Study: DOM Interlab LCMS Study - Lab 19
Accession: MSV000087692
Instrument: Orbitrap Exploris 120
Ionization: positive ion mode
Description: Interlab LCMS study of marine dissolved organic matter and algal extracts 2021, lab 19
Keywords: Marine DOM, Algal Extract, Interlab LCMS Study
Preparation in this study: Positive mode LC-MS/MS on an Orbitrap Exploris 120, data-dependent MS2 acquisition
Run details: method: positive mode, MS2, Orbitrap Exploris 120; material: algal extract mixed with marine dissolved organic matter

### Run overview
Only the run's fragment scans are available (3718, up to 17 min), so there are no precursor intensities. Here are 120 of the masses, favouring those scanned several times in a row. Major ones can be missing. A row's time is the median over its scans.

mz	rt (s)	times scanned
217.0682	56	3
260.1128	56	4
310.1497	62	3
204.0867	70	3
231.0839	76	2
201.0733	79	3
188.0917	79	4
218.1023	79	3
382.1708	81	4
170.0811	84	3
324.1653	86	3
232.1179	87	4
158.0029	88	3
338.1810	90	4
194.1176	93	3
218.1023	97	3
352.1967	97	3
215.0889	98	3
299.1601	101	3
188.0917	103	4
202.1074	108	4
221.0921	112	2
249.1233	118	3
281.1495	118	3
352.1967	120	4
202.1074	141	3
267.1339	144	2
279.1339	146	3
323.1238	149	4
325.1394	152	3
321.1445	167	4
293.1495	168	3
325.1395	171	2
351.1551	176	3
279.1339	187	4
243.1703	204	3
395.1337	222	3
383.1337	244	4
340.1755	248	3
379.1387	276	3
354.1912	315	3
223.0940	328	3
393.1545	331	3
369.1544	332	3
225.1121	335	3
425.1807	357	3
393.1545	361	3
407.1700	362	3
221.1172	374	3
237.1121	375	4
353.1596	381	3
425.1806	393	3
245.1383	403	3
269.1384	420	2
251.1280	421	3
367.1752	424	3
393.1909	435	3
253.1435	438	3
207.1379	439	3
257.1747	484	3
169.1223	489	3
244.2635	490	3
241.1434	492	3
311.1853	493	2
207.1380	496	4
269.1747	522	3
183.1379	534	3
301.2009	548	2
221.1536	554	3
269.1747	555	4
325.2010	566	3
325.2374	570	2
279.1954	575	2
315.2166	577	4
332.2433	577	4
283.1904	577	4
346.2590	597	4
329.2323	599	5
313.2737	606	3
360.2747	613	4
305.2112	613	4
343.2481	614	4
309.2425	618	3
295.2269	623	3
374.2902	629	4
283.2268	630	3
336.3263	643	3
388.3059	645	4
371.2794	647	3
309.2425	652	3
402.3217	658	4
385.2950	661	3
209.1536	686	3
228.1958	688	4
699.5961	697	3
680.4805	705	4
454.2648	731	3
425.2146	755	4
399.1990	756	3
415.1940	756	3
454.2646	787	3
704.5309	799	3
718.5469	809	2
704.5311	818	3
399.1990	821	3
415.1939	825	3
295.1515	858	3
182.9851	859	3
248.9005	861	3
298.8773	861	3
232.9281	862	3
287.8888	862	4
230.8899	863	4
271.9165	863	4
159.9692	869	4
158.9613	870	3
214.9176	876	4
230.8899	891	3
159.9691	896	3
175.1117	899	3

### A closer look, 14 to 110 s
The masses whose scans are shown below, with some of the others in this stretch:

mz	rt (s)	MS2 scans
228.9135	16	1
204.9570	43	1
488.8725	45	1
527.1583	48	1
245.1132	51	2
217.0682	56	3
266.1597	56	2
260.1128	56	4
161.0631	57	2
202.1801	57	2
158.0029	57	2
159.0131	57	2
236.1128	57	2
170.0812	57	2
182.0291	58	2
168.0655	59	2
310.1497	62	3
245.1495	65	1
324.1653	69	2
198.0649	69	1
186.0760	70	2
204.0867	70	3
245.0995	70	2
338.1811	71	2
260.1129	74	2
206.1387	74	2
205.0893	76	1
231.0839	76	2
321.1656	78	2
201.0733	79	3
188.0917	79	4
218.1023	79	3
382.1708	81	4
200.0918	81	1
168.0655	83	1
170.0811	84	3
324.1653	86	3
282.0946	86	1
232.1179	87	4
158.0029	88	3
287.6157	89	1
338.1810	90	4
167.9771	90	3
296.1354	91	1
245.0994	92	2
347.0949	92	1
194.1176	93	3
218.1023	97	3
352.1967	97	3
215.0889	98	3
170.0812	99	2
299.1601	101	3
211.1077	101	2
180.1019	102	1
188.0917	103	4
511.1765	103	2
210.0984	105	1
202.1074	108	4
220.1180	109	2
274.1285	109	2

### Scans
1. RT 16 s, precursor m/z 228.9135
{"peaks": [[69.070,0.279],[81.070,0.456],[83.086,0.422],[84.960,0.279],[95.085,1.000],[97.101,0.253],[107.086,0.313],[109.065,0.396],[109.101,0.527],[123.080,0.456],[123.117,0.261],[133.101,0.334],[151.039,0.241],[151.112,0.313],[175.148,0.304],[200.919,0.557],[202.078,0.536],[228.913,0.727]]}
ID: Precursor loses CO to 200.919. No confident formula. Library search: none.

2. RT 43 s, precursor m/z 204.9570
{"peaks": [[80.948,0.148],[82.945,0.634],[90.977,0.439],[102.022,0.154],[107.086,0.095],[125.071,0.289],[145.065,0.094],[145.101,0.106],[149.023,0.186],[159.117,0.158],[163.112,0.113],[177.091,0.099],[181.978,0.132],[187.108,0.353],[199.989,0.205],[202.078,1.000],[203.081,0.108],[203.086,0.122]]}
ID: No confident formula. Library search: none.

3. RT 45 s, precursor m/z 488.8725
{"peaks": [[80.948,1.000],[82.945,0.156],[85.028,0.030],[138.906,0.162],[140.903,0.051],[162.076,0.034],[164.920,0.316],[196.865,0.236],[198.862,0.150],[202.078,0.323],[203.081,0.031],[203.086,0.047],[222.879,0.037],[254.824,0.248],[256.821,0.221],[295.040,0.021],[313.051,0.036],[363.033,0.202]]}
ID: Reads as inorganic or metal-containing ion.

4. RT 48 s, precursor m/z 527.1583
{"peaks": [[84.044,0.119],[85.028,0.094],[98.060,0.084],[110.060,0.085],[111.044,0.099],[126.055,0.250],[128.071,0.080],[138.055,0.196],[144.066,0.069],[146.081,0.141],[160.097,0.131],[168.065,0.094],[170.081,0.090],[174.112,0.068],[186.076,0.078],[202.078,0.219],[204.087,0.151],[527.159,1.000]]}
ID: By mass alone: 160.097 C7H14NO3+, 146.081 C6H12NO3+, 138.055 C7H8NO2+, 126.055 C6H8NO2+, 84.044 C4H6NO+. Often a marker: 84.044 (glutamate or glutamine fragment); isomers are possible. Formula candidates: C26H28N2O8P+, score 0.30; C27H28ClN2O7+, score 0.13. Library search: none.

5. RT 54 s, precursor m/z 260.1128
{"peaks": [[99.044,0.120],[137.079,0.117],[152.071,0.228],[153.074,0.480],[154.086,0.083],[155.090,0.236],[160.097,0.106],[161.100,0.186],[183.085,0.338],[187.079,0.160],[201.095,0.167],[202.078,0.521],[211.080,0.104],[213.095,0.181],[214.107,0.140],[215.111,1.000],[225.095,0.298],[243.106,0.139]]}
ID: Precursor loses CH2O2 to 214.107. The ion is C11H18NO6+. This scan alone may not settle the call. Much of the strong signal is not assigned to this ion.

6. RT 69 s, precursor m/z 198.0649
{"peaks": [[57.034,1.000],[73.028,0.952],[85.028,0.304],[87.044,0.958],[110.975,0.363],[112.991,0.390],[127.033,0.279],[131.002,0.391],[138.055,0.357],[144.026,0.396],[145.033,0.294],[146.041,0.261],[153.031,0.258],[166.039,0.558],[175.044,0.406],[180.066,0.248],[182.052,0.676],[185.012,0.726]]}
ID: Precursor loses CH4O to 166.039. By mass alone: 138.055 C7H8NO2+, 87.044 C4H7O2+, 73.028 C3H5O2+, 57.034 C3H5O+. No confident formula. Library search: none.

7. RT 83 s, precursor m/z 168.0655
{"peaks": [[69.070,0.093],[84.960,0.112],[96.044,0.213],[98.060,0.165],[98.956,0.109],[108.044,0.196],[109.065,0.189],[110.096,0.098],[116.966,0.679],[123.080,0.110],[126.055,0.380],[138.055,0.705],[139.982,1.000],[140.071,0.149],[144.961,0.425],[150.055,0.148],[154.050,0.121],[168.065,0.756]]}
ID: Precursor loses CO to 140.071, CH2O to 138.055, C2H2O to 126.055, C2H4O2 to 108.044. Fragments: 138.055 C7H8NO2+, 126.055 C6H8NO2+, 96.044 C5H6NO+. The ion is C8H10NO3+. Possibly formed in the source.

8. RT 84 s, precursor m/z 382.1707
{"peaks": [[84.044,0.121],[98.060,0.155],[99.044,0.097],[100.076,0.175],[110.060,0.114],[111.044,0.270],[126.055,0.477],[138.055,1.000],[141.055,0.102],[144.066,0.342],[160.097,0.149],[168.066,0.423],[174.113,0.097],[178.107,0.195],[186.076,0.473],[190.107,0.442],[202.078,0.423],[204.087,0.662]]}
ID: Assigned product ions: 204.087 C8H14NO5+, 138.055 C7H8NO2+. [M+H]+ of C15H27NO10; a weak lead is alpha-Fucp-(1->3)-GlcpNAcOMe, COC1OC(CO)C(O)C(OC2OC(C)C(O)C(O)C2O)C1NC(C)=O or something close to it.

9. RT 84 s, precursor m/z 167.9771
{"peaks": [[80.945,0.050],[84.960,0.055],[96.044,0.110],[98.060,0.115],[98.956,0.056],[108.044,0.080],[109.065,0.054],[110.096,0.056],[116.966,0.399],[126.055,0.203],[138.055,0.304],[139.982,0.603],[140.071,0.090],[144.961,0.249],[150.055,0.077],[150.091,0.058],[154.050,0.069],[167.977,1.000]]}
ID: Reads as inorganic or metal-containing ion. This scan alone may not settle the call.

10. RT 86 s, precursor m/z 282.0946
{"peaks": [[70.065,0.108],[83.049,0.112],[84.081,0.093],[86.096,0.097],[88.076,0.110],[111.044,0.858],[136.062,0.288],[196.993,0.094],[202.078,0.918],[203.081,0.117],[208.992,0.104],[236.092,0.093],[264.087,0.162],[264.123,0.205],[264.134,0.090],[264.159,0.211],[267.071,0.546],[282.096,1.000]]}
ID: The ion is C11H17NNaO6+. Another ion of the same compound would help confirm this.

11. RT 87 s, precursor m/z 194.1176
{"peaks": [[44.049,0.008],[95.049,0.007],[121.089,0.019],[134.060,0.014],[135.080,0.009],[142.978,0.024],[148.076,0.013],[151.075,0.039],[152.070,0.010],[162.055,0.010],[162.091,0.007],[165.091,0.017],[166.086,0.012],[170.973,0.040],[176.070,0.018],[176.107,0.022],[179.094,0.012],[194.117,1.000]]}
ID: Precursor loses H2O to 176.107, C2H4 to 166.086, C3H6 to 152.070, C2H6O to 148.076. Ion C11H16NO2+, likely [M+H]+ of C11H15NO2; structure open.
Ranked candidates for C11H15NO2 [M+H]+: 0.08 Corypalline, COc1cc2c(cc1O)CN(C)CC2; 0.06 7-methoxy-2-methyl-3,4-dihydro-1H-isoquinolin-6-ol, COc1cc2c(cc1O)CCN(C)C2; 0.04 COc1ccc2c(c1O)CN(C)CC2; 0.82 other

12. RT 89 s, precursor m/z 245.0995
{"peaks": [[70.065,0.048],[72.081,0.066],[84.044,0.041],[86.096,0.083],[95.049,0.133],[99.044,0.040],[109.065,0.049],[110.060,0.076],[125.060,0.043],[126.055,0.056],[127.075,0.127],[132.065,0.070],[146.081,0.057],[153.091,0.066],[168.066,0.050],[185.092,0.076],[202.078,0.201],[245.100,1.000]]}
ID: By mass alone: 126.055 C6H8NO2+, 110.060 C6H8NO+, 95.049 C6H7O+, 86.096 C5H12N+, 72.081 C4H10N+. Often a marker: 86.096 (leucine or isoleucine immonium); isomers are possible. No confident formula. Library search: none.

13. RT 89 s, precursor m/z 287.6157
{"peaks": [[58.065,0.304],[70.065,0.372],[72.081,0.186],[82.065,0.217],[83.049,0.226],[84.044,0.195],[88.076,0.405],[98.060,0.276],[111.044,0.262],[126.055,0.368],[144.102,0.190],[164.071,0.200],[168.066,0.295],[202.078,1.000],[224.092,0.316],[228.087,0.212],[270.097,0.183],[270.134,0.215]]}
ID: By mass alone: 84.044 C4H6NO+, 83.049 C5H7O+, 82.065 C5H8N+, 70.065 C4H8N+, 58.065 C3H8N+. Often a marker: 84.044 (glutamate or glutamine fragment), 70.065 (proline immonium); isomers are possible. No confident formula. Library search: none.

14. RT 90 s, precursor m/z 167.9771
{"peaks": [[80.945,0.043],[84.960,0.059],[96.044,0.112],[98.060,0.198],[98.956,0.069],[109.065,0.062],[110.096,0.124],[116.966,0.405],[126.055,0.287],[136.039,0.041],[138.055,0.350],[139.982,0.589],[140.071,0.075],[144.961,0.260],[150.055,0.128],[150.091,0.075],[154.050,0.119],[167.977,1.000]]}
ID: Precursor loses CO to 139.982. No confident formula. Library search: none.

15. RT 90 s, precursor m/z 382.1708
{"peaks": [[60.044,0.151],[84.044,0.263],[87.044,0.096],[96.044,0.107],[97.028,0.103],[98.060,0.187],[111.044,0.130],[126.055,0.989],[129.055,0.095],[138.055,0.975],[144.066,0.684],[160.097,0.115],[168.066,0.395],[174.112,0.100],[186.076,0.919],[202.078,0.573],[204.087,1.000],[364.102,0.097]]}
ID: [M+H]+ of C15H27NO10; a weak lead is alpha-Fucp-(1->3)-GlcpNAcOMe, COC1OC(CO)C(O)C(OC2OC(C)C(O)C(O)C2O)C1NC(C)=O or something close to it.

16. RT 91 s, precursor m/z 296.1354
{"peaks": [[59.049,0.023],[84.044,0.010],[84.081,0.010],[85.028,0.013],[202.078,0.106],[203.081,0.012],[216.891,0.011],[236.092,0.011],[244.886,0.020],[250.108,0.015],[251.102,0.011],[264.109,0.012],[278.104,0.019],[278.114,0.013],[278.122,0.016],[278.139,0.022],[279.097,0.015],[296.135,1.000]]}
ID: Precursor loses CH4O to 264.109. By mass alone: 85.028 C4H5O2+, 84.081 C5H10N+, 84.044 C4H6NO+, 59.049 C3H7O+. No confident formula. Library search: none.

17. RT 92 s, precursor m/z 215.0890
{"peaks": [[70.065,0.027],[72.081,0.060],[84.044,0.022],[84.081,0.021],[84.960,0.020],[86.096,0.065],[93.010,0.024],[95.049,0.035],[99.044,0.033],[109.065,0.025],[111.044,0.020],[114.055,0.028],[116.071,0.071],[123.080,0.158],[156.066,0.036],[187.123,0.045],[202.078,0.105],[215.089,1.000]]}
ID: By mass alone: 156.066 C7H10NO3+, 84.081 C5H10N+, 84.044 C4H6NO+, 72.081 C4H10N+, 70.065 C4H8N+. Often a marker: 70.065 (proline immonium); isomers are possible. No confident formula. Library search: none.

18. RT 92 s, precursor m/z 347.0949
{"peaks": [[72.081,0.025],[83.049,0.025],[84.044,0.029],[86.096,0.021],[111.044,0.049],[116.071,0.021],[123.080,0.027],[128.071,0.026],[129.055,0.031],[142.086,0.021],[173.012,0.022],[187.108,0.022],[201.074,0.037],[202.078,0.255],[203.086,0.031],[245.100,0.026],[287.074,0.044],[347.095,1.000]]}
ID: Precursor loses C2H4O2 to 287.074. By mass alone: 129.055 C6H9O3+, 128.071 C6H10NO2+, 111.044 C6H7O2+, 84.044 C4H6NO+, 83.049 C5H7O+. No confident formula. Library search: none.

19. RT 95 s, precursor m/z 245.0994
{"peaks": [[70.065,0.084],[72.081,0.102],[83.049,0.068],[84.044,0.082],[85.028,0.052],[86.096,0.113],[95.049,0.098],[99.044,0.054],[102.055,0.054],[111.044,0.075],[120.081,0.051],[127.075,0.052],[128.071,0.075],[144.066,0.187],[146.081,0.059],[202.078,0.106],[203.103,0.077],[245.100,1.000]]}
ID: By mass alone: 95.049 C6H7O+, 86.096 C5H12N+, 84.044 C4H6NO+, 72.081 C4H10N+, 70.065 C4H8N+. Often a marker: 86.096 (leucine or isoleucine immonium), 84.044 (glutamate or glutamine fragment), 70.065 (proline immonium); isomers are possible. No confident formula. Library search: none.

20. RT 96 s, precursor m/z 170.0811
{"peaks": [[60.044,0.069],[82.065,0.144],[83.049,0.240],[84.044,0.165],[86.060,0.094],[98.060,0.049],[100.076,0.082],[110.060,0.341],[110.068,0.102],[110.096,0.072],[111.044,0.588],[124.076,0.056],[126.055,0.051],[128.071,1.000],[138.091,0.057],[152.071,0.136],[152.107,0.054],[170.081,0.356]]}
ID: Fragment formulas: 128.071 C6H10NO2+, 111.044 C6H7O2+, 110.060 C6H8NO+, 84.044 C4H6NO+, 83.049 C5H7O+, 82.065 C5H8N+. The ion is C8H12NO3+.

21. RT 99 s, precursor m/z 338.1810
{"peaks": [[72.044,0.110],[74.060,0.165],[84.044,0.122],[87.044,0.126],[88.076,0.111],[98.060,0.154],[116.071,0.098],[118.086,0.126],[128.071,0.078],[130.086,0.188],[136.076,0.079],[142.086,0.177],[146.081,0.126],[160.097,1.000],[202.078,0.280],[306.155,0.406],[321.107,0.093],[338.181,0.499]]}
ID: The ion is C14H28NO8+.

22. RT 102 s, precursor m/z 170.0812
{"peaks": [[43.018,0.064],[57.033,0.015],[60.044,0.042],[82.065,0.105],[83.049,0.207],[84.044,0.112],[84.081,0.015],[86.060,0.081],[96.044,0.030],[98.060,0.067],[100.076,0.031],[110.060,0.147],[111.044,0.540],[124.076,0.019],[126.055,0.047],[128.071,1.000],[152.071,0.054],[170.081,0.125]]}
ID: Peaks explained: 128.071 C6H10NO2+, 111.044 C6H7O2+, 110.060 C6H8NO+, 83.049 C5H7O+. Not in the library, but it fragments like 2-Acetamidophenol (CC(=O)Nc1ccccc1O) offset by +18.0106 = +H2O. Ion formula C8H12NO3+. Reads as water added: a hydrated form, or a less dehydrated ion of the same compound. The formula is firmer than the structure.

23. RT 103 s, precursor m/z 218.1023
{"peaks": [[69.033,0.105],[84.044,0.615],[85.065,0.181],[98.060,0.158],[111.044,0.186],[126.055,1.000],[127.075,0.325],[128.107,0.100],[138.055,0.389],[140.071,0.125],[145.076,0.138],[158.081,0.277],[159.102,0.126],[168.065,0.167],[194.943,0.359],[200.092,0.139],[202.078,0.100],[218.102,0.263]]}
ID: Assigned ions: 138.055 C7H8NO2+, 126.055 C6H8NO2+, 84.044 C4H6NO+. The ion is C9H16NO5+.
Ranked candidates: 0.08 COCC1OC(O)C(NC(C)=O)C(O)C1O as [M+H-H2O]+; 0.04 COC1C(O)C(CO)OC(O)C1NC(C)=O as [M+H-H2O]+; 0.04 COC1C(CO)OC(O)C(NC(C)=O)C1O as [M+H-H2O]+; 0.04 COC1C2COC(O2)C(NC(C)=O)C1O as [M+H]+; 0.80 other

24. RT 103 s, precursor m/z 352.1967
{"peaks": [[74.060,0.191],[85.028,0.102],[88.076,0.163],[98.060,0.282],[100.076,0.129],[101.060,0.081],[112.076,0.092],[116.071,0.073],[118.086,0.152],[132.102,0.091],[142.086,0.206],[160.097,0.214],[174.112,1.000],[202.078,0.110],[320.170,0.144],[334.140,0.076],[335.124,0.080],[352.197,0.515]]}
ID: Ion C15H30NO8+, likely [M+H]+ of C15H29NO8; structure open.

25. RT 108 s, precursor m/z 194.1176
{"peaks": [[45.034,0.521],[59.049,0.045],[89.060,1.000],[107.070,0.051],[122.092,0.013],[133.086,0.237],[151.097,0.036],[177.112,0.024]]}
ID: The ion is C11H16NO2+.

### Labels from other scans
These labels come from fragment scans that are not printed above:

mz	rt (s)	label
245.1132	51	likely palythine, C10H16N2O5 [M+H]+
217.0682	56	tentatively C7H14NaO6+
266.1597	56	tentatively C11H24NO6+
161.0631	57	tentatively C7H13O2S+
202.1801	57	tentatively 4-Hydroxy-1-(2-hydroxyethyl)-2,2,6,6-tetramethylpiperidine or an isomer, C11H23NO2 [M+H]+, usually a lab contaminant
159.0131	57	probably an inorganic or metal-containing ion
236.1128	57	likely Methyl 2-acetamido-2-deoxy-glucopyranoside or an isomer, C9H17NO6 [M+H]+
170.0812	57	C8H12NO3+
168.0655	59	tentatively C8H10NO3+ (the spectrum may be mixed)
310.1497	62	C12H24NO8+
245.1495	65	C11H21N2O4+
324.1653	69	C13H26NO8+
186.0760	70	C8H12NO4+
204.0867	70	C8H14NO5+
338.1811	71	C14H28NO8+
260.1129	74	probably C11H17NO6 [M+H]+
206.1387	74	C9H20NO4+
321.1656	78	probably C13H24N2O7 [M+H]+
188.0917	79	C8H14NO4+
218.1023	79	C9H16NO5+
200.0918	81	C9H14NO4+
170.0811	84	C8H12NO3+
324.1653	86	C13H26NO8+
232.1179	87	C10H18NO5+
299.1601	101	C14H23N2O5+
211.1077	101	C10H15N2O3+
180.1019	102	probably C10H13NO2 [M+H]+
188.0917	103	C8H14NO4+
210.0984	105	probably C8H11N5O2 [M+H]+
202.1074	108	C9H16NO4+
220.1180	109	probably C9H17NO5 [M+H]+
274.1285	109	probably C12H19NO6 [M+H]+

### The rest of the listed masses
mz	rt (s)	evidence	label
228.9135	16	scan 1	unlabelled
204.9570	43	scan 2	unlabelled
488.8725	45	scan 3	probably an inorganic or metal-containing ion
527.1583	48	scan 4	unlabelled
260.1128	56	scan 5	probably C11H18NO6+ (the spectrum may be mixed)
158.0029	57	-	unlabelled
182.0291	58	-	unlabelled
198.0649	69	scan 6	unlabelled
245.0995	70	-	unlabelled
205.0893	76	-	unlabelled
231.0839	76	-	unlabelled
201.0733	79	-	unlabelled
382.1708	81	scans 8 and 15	tentatively alpha-Fucp-(1->3)-GlcpNAcOMe or an isomer, C15H27NO10 [M+H]+
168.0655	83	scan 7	probably C8H10NO3+
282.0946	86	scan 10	probably C11H17NNaO6+
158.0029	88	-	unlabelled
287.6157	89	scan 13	unlabelled
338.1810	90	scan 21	C14H28NO8+
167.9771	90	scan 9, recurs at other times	probably an inorganic or metal-containing ion (perhaps background, or a peak's tail)
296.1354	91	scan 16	unlabelled
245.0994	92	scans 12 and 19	unlabelled
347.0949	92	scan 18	unlabelled
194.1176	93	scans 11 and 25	probably C11H15NO2 [M+H]+
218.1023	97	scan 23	C9H16NO5+
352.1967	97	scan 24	probably C15H29NO8 [M+H]+
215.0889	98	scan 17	unlabelled
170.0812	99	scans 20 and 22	C8H12NO3+
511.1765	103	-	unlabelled